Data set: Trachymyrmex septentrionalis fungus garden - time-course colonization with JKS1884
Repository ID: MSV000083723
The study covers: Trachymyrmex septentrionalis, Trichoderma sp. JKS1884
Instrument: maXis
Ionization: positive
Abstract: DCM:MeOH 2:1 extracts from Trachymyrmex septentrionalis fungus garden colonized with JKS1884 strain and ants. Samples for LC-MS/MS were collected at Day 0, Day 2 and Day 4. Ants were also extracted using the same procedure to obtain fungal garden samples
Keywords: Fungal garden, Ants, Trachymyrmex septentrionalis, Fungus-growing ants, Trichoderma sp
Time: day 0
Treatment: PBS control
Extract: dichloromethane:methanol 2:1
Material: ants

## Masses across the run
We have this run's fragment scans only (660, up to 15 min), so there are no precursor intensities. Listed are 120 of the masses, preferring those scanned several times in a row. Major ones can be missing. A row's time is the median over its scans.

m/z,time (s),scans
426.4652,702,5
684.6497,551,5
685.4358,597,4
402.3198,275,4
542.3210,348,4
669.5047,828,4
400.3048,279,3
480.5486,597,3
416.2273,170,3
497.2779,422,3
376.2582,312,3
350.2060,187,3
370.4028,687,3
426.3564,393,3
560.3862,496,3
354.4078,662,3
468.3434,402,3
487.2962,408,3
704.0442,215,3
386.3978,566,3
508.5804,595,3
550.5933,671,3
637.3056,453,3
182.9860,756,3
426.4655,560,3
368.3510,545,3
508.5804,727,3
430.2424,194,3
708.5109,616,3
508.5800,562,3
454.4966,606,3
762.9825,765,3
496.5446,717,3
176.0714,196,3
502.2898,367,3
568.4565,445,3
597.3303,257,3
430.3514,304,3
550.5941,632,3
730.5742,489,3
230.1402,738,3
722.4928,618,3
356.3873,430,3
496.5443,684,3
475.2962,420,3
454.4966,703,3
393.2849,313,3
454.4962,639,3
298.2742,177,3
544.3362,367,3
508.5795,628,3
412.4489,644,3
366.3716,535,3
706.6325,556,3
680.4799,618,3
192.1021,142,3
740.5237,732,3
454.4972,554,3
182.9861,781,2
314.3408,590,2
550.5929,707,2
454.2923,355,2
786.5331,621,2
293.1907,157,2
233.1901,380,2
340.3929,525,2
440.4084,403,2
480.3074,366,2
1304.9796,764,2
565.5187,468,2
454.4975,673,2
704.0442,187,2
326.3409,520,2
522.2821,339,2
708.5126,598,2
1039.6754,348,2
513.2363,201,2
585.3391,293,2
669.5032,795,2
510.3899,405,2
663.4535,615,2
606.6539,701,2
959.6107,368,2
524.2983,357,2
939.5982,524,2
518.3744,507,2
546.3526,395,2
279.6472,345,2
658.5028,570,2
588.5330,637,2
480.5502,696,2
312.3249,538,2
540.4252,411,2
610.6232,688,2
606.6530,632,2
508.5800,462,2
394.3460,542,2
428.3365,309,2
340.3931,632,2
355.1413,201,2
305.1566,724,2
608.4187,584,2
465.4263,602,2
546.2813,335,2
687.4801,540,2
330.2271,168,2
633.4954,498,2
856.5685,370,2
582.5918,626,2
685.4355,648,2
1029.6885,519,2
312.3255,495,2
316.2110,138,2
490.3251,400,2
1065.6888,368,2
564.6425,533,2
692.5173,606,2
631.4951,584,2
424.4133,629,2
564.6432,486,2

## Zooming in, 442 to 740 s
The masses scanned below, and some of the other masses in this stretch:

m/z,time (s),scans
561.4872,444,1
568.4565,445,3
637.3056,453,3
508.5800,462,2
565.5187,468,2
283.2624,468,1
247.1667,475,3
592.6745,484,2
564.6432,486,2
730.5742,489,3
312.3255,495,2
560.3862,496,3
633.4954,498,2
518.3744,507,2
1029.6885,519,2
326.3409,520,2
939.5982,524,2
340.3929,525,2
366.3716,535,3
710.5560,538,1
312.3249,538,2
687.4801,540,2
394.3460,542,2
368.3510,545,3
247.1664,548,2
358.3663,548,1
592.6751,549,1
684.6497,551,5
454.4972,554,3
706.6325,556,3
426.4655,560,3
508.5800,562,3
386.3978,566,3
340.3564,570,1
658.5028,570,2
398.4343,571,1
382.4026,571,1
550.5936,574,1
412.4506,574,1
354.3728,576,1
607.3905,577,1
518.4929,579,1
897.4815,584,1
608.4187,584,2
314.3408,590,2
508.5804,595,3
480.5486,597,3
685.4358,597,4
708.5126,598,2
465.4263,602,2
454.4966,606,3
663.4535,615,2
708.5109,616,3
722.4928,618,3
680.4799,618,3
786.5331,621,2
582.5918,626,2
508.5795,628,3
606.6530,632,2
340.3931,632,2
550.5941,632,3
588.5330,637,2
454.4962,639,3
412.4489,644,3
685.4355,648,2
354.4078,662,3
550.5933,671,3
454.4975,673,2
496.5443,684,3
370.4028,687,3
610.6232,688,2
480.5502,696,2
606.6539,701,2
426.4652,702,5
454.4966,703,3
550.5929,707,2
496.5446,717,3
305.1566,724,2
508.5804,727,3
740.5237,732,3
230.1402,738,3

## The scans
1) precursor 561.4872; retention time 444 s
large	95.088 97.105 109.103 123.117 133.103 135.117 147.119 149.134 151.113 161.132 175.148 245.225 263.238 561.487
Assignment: Ion formula C36H65O4+; adduct and structure open.
Peak formulas, by exact mass:
  123.117 = C9H15+
  133.103 = C10H13+
  135.117 = C10H15+
  149.134 = C11H17+
  151.113 = C10H15O+
  161.132 = C12H17+
  175.148 = C13H19+
  263.238 = C18H31O+
  561.487 = C36H65O4+ (precursor)

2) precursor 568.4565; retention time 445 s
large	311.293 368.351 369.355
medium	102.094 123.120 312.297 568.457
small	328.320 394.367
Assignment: Tentative composition C33H62NO6+. A better scan would help confirm this.

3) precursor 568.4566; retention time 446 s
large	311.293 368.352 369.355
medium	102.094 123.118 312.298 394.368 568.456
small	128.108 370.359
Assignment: Likely formula C33H61NO6 ([M+H]+, ion C33H62NO6+). A better scan would help confirm this.
Chance of each structure for C33H61NO6 [M+H]+:
  CCCCCCCCCCCCCCCCCC(=O)OCCN1C(C)(C)CC(OC(=O)CCC(=O)O)CC1(C)C (in silico): 15%
  none of these: 85%
Peak formulas, by exact mass:
  123.118 = C9H15+
  368.352 = C23H46NO2+
  394.368 = C25H48NO2+
  568.456 = C33H62NO6+ (precursor)

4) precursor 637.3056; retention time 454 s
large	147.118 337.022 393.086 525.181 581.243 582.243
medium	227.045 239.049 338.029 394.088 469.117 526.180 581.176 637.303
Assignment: Tentative composition C33H51O8P2+.
Chance of each structure for C33H50O8P2 [M+H]+:
  CC(C)(C)c1ccc(OP2(=O)OCC3(CO2)COP(=O)(Oc2ccc(C(C)(C)C)cc2C(C)(C)C)OC3)c(C(C)(C)C)c1: 47%
  none of these: 53%
Peak formulas, by exact mass:
  147.118 = C11H15+
  239.049 = C11H12O4P+
  393.086 = C15H23O8P2+
  469.117 = C21H27O8P2+
  525.181 = C25H35O8P2+
  581.243 = C29H43O8P2+
  637.303 = C33H51O8P2+ (precursor)

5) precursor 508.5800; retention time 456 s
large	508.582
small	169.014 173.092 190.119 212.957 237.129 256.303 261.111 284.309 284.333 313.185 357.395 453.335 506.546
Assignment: Tentative composition C35H74N+.

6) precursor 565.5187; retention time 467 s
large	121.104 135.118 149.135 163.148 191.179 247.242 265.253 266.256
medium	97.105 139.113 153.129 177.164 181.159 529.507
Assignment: Ion formula C36H69O4+; adduct and structure open. Class: Fatty Acyls. A better scan would help confirm this.
Peak formulas, by exact mass:
  135.118 = C10H15+
  139.113 = C9H15O+
  177.164 = C13H21+
  181.159 = C12H21O+
  247.242 = C18H31+
  265.253 = C18H33O+

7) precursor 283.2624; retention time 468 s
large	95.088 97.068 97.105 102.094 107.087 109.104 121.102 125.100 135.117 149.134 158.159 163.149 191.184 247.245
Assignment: Probably FA 18:1, C18H34O2, as [M+H]+. Some main peaks are unassigned, so the spectrum may be mixed.

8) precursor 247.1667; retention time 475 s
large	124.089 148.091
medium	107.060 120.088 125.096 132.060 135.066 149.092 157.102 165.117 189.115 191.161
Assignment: Tentative composition C12H19N6+. A better scan would help confirm this. Some main peaks are unassigned, so the spectrum may be mixed.

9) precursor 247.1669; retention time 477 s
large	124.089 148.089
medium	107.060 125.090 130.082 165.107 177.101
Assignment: Tentative composition C12H19N6+. A better scan would help confirm this. Some main peaks are unassigned, so the spectrum may be mixed.

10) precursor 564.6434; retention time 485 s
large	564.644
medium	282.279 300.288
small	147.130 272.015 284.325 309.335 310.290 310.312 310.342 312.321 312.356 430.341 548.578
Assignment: Tentative composition C39H82N+. A better scan would help confirm this.

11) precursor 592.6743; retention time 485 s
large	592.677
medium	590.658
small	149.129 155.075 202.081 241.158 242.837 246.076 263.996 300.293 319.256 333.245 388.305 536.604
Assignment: Ion formula C41H86N+; adduct and structure open. A better scan would help confirm this.

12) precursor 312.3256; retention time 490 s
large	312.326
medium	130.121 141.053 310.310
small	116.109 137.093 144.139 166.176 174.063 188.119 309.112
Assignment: Tentative composition C20H42NO+.

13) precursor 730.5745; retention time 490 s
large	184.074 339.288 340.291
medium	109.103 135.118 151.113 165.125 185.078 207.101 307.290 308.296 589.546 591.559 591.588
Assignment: Ion formula C41H81NO7P+; adduct and structure open. A better scan would help confirm this.

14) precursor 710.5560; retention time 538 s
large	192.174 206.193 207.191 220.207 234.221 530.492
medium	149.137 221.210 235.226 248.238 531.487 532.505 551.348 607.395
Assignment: Tentatively the lipid HexCer 35:3;O2 (C41H75NO8, [M+H]+). A better scan would help confirm this.
Peak formulas, by exact mass:
  206.193 = C14H24N+
  220.207 = C15H26N+
  248.238 = C17H30N+
  532.505 = C39H64+•

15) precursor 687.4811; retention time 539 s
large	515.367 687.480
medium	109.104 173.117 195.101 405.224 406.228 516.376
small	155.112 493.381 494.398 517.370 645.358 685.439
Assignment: Ion formula C39H68NaO8+; adduct and structure open. A better scan would help confirm this.

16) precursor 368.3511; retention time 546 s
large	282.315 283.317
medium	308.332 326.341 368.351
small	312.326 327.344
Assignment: Ion formula C23H46NO2+; adduct and structure open. A better scan would help confirm this.

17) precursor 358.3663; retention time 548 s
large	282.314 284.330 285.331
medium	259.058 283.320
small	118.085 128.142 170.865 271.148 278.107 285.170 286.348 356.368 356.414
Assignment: Ion formula C22H48NO2+; adduct and structure open. A better scan would help confirm this.

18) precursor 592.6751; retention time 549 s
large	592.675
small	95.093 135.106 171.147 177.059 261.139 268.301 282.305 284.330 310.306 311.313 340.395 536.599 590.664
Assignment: Tentative composition C41H86N+.

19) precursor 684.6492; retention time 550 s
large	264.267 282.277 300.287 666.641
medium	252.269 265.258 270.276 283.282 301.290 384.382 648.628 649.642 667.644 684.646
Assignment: Tentative composition C42H86NO5+. A better scan would help confirm this.

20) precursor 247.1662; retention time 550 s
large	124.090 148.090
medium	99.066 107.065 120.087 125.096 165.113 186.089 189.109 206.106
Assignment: Tentative composition C12H19N6+. This spectrum alone may not be enough to confirm it. Some main peaks are unassigned, so the spectrum may be mixed.

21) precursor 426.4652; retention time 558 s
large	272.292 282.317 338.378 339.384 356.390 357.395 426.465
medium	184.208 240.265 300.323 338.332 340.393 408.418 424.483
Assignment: Tentative composition C28H60NO+.
Peak formulas, by exact mass:
  184.208 = C12H26N+
  282.317 = C19H40N+
  338.378 = C23H48N+
  356.390 = C23H50NO+
  426.465 = C28H60NO+ (precursor)

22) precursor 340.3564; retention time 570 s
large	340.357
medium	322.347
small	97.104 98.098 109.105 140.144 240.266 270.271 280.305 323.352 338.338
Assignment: Likely formula C22H45NO ([M+H]+, ion C22H46NO+).
Chance of each structure for C22H45NO [M+H]+:
  2-[[(Z)-icos-11-enyl]amino]ethanol, CCCCCCCCC=CCCCCCCCCCCNCCO: 28%
  3-(nonadec-1-enylamino)propan-1-ol, CCCCCCCCCCCCCCCCCC=CNCCCO: 6%
  CCCCCCCCCCCCCCCCC1CCC(O)C(C)N1 (in silico): 3%
  none of these: 63%
Peak formulas, by exact mass:
  140.144 = C9H18N+
  322.347 = C22H44N+
  340.357 = C22H46NO+ (precursor)

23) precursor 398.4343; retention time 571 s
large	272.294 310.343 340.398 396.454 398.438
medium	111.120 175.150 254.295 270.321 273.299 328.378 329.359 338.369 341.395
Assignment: Tentative composition C26H56NO+. A better scan would help confirm this. Some main peaks are unassigned, so the spectrum may be mixed.

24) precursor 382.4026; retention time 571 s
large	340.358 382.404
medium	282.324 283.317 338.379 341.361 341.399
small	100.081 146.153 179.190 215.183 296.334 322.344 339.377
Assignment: Tentative composition C25H52NO+.
Chance of each structure for C25H51NO [M+H]+:
  N-propan-2-yldocosanamide, CCCCCCCCCCCCCCCCCCCCCC(=O)NC(C)C: 11%
  N-propyldocosanamide, CCCCCCCCCCCCCCCCCCCCCC(=O)NCCC: 3%
  none of these: 86%
Peak formulas, by exact mass:
  296.334 = C20H42N+
  338.379 = C23H48N+
  340.358 = C22H46NO+
  382.404 = C25H52NO+ (precursor)

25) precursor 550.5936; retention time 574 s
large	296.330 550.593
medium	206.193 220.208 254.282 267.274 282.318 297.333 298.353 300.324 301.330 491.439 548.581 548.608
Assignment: Tentative composition C37H76NO+. A better scan would help confirm this.

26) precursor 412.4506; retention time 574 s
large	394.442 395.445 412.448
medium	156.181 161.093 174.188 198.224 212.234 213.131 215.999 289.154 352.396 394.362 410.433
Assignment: Ion formula C27H58NO+; adduct and structure open.
Peak formulas, by exact mass:
  352.396 = C24H50N+
  394.442 = C27H56N+

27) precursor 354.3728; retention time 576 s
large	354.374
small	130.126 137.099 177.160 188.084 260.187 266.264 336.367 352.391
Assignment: Tentative composition C23H48NO+.

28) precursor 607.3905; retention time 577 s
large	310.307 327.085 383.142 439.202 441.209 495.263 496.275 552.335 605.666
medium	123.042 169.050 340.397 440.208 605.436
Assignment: Tentative composition C38H56O4P+. A better scan would help confirm this.

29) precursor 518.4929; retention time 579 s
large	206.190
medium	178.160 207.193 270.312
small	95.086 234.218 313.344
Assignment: Tentative composition C34H64NO2+. A better scan would help confirm this.
Peak formulas, by exact mass:
  178.160 = C12H20N+
  206.190 = C14H24N+

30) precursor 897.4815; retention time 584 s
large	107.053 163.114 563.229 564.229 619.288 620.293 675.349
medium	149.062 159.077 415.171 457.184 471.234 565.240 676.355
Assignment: Fragments with one fitting formula: 159.077 C6H11N2O3+.

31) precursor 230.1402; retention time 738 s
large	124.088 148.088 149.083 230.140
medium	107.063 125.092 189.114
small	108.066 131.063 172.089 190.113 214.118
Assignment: Ion formula C12H16N5+; adduct and structure open. Class: Diazines.
Peak formulas, by exact mass:
  124.088 = C6H10N3+
  148.088 = C8H10N3+
  149.083 = C7H9N4+
  172.089 = C10H10N3+
  189.114 = C10H13N4+
  230.140 = C12H16N5+ (precursor)

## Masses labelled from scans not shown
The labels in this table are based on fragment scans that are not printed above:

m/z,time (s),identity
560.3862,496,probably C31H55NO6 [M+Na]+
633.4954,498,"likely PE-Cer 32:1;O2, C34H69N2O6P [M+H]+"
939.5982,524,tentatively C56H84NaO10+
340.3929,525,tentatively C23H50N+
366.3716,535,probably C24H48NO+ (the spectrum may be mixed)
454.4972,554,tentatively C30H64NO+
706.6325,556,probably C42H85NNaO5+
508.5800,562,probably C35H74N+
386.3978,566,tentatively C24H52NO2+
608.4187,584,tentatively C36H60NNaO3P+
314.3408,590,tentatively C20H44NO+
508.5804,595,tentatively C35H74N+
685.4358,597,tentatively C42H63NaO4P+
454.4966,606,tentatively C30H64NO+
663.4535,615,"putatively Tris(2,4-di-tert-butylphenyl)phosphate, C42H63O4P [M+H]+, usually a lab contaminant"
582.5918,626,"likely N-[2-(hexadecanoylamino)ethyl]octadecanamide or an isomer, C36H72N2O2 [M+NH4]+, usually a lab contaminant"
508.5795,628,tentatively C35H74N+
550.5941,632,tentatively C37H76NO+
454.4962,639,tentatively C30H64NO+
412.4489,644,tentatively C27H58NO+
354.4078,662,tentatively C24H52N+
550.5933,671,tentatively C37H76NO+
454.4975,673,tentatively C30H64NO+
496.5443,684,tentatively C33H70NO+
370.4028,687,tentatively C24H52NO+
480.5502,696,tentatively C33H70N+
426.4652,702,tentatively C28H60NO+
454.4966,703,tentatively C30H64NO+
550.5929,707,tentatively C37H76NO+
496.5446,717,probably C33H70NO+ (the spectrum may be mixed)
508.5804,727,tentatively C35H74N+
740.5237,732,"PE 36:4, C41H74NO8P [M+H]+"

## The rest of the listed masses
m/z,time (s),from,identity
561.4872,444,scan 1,C36H65O4+
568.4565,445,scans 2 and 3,probably C33H61NO6 [M+H]+
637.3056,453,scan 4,tentatively C33H51O8P2+
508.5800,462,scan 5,tentatively C35H74N+
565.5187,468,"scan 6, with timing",probably [2M+H]+ of the molecule that gives 283.2624 (likely FA 18:1)
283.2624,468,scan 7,"likely FA 18:1, C18H34O2 [M+H]+ (the spectrum may be mixed)"
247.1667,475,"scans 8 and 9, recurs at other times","tentatively C12H19N6+ (the spectrum may be mixed) (perhaps background, or a peak's tail)"
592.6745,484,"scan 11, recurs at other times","probably C41H86N+ (perhaps background, or a peak's tail)"
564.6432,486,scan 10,tentatively C39H82N+
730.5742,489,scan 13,probably C41H81NO7P+
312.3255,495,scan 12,tentatively C20H42NO+
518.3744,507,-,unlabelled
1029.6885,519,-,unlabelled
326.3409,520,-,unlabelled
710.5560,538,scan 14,"tentatively HexCer 35:3;O2, C41H75NO8 [M+H]+"
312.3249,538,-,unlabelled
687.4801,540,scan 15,probably C39H68NaO8+
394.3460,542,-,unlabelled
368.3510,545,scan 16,probably C23H46NO2+
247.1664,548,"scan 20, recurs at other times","tentatively C12H19N6+ (the spectrum may be mixed) (perhaps background, or a peak's tail)"
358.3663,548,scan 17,probably C22H48NO2+
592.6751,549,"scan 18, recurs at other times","tentatively C41H86N+ (perhaps background, or a peak's tail)"
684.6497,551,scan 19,tentatively C42H86NO5+
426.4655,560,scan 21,tentatively C28H60NO+
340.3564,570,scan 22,probably C22H45NO [M+H]+
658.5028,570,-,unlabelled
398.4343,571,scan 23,tentatively C26H56NO+ (the spectrum may be mixed)
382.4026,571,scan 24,tentatively C25H52NO+
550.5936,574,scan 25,tentatively C37H76NO+
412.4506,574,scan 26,C27H58NO+
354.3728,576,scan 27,tentatively C23H48NO+
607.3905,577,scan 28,tentatively C38H56O4P+
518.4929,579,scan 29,tentatively C34H64NO2+
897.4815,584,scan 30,unlabelled
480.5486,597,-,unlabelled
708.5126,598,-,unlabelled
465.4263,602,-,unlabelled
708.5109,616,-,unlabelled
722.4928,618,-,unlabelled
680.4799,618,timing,"probably [M+NH4]+ of the molecule that gives 663.4535 (putatively Tris(2,4-di-tert-butylphenyl)phosphate), usually a lab contaminant"
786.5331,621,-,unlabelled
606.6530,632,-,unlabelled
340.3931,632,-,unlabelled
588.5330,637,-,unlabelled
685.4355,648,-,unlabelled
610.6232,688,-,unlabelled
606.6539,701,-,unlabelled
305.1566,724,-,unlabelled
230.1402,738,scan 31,C12H16N5+

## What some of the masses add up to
- At 468 s, 2 masses probably come from one molecule, likely FA 18:1 (C18H34O2): 283.2624 [M+H]+ and 565.5187 [2M+H]+.
- At 615 s, 2 masses probably come from one molecule, putatively Tris(2,4-di-tert-butylphenyl)phosphate (C42H63O4P), usually a lab contaminant: 663.4535 [M+H]+ and 680.4799 [M+NH4]+.